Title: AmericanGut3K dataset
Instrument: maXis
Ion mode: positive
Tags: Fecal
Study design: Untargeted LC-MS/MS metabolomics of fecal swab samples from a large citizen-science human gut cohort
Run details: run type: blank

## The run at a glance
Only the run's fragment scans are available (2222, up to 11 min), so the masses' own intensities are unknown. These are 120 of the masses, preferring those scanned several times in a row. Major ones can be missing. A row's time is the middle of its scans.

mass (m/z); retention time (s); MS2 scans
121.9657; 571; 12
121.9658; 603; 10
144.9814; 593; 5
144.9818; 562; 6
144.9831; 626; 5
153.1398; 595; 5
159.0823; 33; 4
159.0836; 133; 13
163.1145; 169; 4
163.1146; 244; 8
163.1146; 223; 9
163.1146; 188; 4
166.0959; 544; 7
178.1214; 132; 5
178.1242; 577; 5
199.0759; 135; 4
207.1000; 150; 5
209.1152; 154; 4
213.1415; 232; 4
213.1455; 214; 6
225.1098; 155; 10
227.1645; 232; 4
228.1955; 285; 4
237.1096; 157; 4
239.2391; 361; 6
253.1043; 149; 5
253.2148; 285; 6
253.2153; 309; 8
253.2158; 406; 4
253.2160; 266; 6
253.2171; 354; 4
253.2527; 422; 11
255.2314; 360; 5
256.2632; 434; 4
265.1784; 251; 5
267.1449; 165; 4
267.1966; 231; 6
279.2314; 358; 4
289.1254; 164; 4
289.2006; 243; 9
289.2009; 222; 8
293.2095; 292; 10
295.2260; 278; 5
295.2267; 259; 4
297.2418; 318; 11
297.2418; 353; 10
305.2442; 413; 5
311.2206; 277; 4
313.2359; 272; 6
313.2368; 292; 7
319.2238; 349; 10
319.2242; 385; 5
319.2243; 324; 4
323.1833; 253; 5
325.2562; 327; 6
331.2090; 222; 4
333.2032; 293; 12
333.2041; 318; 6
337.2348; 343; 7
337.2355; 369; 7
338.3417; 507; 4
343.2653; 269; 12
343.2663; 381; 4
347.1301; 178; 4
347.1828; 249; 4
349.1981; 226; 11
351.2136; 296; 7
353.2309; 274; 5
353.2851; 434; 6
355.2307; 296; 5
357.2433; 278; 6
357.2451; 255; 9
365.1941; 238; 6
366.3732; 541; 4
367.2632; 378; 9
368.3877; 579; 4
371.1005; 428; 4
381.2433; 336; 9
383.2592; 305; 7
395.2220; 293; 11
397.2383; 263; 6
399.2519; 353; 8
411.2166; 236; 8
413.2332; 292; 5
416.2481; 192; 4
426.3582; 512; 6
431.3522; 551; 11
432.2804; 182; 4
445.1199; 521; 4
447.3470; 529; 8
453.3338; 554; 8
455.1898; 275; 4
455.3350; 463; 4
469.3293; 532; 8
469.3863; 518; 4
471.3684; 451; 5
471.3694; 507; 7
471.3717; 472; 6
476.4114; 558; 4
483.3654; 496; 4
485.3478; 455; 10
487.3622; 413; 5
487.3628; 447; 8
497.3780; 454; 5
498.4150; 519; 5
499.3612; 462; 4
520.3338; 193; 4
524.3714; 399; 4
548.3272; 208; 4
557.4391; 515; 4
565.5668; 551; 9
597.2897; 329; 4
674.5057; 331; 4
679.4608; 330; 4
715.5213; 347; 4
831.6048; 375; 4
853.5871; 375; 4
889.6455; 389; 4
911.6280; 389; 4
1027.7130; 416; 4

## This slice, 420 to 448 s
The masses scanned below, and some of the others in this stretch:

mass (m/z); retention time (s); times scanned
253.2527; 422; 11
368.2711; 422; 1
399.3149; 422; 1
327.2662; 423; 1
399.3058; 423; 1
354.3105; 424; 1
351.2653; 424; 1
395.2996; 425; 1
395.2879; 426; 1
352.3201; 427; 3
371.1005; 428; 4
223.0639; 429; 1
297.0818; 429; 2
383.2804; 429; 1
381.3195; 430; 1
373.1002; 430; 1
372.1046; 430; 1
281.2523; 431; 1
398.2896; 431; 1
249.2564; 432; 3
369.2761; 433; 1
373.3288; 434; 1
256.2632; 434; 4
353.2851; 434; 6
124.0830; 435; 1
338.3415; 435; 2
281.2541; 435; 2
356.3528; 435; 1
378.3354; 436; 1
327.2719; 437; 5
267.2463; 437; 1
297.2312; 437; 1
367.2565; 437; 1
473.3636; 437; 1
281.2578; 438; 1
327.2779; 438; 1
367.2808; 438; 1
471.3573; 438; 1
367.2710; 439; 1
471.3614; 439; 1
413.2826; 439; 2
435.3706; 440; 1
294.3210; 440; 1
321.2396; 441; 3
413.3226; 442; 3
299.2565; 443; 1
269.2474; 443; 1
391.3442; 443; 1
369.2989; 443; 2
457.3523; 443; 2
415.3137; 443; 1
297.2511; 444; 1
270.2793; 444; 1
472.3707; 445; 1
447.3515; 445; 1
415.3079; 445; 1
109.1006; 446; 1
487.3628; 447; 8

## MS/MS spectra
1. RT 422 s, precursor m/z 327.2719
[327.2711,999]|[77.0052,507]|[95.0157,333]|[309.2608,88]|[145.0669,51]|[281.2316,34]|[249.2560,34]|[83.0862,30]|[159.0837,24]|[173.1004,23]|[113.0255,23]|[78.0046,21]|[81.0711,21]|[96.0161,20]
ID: Neutral losses: H2O to 309.2608. Low-mass fragments fit 83.0862 C6H11+. No formula scored well. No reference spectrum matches.

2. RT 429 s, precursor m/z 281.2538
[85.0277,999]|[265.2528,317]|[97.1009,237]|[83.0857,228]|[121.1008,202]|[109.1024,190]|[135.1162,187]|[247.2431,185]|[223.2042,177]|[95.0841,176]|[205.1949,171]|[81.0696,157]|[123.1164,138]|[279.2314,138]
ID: Low-mass fragments fit 81.0696 C6H9+. No formula scored well. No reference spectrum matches.

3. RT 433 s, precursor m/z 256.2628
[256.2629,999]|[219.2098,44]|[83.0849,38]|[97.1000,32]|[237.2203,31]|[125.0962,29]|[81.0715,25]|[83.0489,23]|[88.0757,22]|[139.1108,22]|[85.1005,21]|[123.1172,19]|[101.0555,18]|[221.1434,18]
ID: Best ion formula, uncertain: C16H34NO+.

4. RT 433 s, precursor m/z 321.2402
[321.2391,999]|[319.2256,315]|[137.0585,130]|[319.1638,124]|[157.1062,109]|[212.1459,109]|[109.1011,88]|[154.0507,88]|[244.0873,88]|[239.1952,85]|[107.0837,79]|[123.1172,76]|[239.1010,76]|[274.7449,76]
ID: Low-mass fragments fit 123.1172 C9H15+, 109.1011 C8H13+. No formula scored well. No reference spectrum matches.

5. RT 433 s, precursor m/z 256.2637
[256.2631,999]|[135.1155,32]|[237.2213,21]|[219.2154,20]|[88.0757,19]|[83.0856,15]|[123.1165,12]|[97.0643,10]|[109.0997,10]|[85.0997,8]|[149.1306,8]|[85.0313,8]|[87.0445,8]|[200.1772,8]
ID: Likely formula C16H33NO ([M+H]+, ion C16H34NO+).

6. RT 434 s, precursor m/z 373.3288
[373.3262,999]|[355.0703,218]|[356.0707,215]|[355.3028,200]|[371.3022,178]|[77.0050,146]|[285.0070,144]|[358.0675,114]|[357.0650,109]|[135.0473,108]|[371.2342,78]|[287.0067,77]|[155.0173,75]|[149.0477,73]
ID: No formula scored well. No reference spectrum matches.

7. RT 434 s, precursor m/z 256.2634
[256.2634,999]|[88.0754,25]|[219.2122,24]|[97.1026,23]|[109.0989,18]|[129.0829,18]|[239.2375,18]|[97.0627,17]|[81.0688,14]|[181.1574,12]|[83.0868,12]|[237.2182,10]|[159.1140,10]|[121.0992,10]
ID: Likely formula C16H33NO ([M+H]+, ion C16H34NO+).

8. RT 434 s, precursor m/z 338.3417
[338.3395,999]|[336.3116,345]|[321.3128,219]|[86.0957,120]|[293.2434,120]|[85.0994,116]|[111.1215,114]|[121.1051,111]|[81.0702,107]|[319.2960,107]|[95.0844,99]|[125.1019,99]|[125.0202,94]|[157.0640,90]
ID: Best ion formula, uncertain: C22H44NO+.

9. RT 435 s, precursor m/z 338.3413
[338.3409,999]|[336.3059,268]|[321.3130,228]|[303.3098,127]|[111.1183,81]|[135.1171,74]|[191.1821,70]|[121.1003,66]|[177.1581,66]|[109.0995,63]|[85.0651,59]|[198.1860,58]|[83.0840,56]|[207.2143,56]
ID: Composition C22H44NO+; not identified further.

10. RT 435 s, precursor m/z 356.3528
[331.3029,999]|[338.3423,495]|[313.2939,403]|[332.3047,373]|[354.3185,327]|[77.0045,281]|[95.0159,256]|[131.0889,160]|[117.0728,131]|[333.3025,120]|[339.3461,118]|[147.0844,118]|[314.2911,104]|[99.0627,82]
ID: Composition C22H46NO2+; not identified further. Much of the strong signal is not assigned to this ion.

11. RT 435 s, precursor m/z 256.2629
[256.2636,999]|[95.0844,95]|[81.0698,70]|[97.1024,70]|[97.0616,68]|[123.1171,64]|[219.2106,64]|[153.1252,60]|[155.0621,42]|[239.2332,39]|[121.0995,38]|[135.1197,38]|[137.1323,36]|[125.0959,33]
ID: Composition C16H34NO+; not identified further.

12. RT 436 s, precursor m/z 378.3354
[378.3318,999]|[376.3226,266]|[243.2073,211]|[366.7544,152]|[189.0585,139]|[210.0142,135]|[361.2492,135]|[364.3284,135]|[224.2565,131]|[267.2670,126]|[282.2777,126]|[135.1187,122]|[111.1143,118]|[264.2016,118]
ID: Composition C22H45NNaO2+; not identified further. Another ion of the same compound would help confirm this.

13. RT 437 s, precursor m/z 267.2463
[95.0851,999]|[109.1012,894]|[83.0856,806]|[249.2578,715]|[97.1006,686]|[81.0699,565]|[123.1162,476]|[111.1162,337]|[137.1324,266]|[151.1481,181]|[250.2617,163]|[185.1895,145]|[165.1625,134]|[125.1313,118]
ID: No formula scored well. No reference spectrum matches.

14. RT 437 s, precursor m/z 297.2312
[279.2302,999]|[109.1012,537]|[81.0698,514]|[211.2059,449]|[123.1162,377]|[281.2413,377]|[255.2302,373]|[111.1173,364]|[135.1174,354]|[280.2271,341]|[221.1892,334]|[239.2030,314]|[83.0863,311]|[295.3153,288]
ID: Low-mass fragments fit 135.1174 C10H15+, 123.1162 C9H15+, 111.1173 C8H15+, 109.1012 C8H13+, 83.0863 C6H11+, 81.0698 C6H9+. No formula scored well. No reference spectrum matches.

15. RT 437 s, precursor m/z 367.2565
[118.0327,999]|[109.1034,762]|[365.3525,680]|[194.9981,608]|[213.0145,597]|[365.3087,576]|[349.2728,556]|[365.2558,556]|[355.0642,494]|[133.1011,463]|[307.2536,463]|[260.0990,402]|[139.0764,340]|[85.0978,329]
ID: Low-mass fragments fit 133.1011 C10H13+. No formula scored well. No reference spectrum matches.

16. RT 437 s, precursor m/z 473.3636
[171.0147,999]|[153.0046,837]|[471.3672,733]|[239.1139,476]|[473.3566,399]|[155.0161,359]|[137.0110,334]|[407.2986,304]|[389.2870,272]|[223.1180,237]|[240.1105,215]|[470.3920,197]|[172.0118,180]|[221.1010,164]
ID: Best ion formula, uncertain: C30H49O4+. This scan alone may not settle the call. Much of the strong signal is not assigned to this ion.

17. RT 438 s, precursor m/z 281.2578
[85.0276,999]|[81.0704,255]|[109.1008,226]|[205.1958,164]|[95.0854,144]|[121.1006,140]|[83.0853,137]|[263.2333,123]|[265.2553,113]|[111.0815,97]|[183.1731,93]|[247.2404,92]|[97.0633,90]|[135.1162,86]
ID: Low-mass fragments fit 135.1162 C10H15+, 121.1006 C9H13+, 109.1008 C8H13+, 95.0854 C7H11+, 83.0853 C6H11+, 81.0704 C6H9+. No formula scored well. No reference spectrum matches.

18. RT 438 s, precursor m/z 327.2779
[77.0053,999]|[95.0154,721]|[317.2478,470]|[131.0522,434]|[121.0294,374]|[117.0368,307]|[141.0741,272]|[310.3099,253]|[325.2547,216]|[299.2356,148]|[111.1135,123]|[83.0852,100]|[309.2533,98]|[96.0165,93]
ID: Low-mass fragments fit 83.0852 C6H11+. No formula scored well. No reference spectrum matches.

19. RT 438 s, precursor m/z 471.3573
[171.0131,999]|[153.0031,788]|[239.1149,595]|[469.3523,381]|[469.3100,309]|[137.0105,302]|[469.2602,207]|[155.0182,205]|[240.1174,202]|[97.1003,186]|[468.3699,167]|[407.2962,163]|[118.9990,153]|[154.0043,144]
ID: Low-mass fragments fit 97.1003 C7H13+. No formula scored well. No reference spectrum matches.

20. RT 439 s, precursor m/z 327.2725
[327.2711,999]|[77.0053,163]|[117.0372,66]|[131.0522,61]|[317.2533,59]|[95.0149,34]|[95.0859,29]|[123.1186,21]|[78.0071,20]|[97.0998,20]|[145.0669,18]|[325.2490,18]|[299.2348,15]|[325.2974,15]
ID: Low-mass fragments fit 95.0859 C7H11+. No formula scored well. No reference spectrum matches.

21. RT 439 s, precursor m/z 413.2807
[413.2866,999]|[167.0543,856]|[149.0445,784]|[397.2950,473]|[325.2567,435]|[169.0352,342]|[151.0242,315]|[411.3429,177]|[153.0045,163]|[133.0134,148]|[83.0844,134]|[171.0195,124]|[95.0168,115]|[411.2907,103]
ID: Low-mass fragments fit 83.0844 C6H11+. No formula scored well. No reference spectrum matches.

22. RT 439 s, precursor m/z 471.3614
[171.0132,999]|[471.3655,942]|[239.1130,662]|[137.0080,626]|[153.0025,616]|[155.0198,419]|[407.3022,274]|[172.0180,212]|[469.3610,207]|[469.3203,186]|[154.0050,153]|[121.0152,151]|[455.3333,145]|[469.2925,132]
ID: No formula scored well. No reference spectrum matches.

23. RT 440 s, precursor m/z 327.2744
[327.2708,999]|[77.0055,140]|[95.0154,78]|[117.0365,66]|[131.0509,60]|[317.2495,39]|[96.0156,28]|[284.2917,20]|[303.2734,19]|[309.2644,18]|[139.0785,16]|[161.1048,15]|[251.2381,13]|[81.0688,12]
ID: Neutral losses: H2O to 309.2644. No formula scored well. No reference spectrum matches.

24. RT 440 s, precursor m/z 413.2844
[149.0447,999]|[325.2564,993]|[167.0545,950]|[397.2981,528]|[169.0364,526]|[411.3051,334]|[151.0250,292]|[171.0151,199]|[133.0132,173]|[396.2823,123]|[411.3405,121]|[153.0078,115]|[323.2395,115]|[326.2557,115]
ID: No formula scored well. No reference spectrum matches.

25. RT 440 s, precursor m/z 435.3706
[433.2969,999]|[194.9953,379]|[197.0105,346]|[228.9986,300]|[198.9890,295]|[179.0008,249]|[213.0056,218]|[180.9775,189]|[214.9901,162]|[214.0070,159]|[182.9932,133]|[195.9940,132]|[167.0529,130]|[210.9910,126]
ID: Best ion formula, uncertain: C24H51O6+. This scan alone may not settle the call. Much of the strong signal is not assigned to this ion.

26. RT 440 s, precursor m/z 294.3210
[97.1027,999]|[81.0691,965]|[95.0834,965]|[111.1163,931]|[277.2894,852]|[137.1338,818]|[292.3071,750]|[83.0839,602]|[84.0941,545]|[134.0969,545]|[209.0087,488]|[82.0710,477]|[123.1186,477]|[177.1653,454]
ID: Low-mass fragments fit 81.0691 C6H9+. No formula scored well. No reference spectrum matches.

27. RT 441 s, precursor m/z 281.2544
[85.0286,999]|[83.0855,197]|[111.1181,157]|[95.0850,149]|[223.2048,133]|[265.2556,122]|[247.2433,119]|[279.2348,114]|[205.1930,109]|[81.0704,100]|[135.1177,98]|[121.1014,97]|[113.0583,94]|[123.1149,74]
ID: Low-mass fragments fit 81.0704 C6H9+. No formula scored well. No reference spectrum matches.

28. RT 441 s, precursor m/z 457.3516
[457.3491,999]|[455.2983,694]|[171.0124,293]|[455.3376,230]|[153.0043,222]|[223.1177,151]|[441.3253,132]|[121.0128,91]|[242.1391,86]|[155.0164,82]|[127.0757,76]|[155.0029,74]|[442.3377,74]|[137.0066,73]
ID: Best ion formula, uncertain: C26H49O6+. This scan alone may not settle the call.

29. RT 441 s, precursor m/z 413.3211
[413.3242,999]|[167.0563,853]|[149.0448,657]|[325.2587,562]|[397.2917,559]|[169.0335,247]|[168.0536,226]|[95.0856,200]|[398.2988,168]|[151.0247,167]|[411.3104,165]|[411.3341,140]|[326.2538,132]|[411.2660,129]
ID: Low-mass fragments fit 95.0856 C7H11+. No formula scored well. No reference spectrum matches.

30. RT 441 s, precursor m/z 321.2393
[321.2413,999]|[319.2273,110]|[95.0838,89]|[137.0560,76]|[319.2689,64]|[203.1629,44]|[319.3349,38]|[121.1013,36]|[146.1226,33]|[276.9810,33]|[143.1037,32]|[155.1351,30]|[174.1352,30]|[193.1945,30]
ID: Best ion formula, uncertain: C18H34NaO3+. Another ion of the same compound would help confirm this.

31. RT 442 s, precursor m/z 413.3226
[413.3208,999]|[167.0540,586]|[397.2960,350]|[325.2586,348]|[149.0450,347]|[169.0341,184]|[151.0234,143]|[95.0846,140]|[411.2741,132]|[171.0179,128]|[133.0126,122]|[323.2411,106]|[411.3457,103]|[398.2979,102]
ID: Composition C22H46NaO5+; not identified further. Another ion of the same compound would help confirm this.

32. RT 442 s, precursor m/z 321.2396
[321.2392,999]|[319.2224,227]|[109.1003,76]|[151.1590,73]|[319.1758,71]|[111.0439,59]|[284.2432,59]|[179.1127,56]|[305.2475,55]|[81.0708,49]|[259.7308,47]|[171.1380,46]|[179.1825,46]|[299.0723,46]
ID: Best ion formula, uncertain: C18H34NaO3+. Another ion of the same compound would help confirm this.

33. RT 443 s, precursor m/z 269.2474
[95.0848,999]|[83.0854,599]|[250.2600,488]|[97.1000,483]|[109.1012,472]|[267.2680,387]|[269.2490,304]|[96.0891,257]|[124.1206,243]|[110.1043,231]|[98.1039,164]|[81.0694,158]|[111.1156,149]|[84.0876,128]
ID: Composition C17H33O2+; not identified further. Confidence 0.95.
Peaks: 81.0694 = C6H9+ | 83.0854 = C6H11+ | 95.0848 = C7H11+ | 97.1000 = C7H13+ | 109.1012 = C8H13+ | 111.1156 = C8H15+ | 269.2490 = C17H33O2+ precursor

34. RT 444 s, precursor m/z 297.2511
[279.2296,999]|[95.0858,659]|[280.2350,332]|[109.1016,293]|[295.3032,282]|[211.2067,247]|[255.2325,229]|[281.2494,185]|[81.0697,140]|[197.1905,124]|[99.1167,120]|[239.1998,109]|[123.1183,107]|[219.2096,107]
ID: Low-mass fragments fit 99.1167 C7H15+, 95.0858 C7H11+, 81.0697 C6H9+. No formula scored well. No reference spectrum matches.

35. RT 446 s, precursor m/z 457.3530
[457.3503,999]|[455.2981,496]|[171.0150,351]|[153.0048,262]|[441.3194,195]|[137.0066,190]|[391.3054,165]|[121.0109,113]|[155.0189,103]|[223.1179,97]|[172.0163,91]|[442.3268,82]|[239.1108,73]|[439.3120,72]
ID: Best ion formula, uncertain: C26H49O6+. This scan alone may not settle the call.

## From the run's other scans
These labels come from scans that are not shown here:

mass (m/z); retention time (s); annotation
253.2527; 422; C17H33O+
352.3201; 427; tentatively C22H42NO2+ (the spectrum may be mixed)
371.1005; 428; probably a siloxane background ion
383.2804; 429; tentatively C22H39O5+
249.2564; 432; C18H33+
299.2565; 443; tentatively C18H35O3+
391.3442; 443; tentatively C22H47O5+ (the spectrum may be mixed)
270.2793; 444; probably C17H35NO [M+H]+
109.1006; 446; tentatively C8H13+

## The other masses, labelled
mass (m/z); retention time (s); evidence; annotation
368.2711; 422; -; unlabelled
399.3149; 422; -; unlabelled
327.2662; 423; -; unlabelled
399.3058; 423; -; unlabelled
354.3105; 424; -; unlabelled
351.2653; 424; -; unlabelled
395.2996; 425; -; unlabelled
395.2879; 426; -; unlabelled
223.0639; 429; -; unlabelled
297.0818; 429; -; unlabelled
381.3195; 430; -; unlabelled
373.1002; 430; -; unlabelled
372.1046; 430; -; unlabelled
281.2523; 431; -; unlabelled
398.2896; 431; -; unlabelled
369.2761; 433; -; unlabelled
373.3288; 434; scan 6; unlabelled
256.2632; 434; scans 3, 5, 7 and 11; probably C16H33NO [M+H]+
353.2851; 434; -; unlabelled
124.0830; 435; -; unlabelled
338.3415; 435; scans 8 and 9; tentatively C22H44NO+
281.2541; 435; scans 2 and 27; unlabelled
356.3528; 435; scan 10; probably C22H46NO2+ (the spectrum may be mixed)
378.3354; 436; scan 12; probably C22H45NNaO2+
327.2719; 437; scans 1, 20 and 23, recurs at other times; unlabelled (perhaps background, or a peak's tail)
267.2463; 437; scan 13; unlabelled
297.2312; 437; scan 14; unlabelled
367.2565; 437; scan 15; unlabelled
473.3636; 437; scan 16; tentatively C30H49O4+ (the spectrum may be mixed)
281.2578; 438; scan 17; unlabelled
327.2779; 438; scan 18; unlabelled
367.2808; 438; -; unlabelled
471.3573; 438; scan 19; unlabelled
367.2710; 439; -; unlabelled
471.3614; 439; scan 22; unlabelled
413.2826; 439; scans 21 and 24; unlabelled
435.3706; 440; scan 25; tentatively C24H51O6+ (the spectrum may be mixed)
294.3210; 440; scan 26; unlabelled
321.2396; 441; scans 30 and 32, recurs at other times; tentatively C18H34NaO3+ (perhaps background, or a peak's tail)
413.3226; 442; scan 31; probably C22H46NaO5+
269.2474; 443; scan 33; C17H33O2+
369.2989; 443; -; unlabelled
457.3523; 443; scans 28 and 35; tentatively C26H49O6+
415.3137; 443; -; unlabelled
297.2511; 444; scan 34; unlabelled
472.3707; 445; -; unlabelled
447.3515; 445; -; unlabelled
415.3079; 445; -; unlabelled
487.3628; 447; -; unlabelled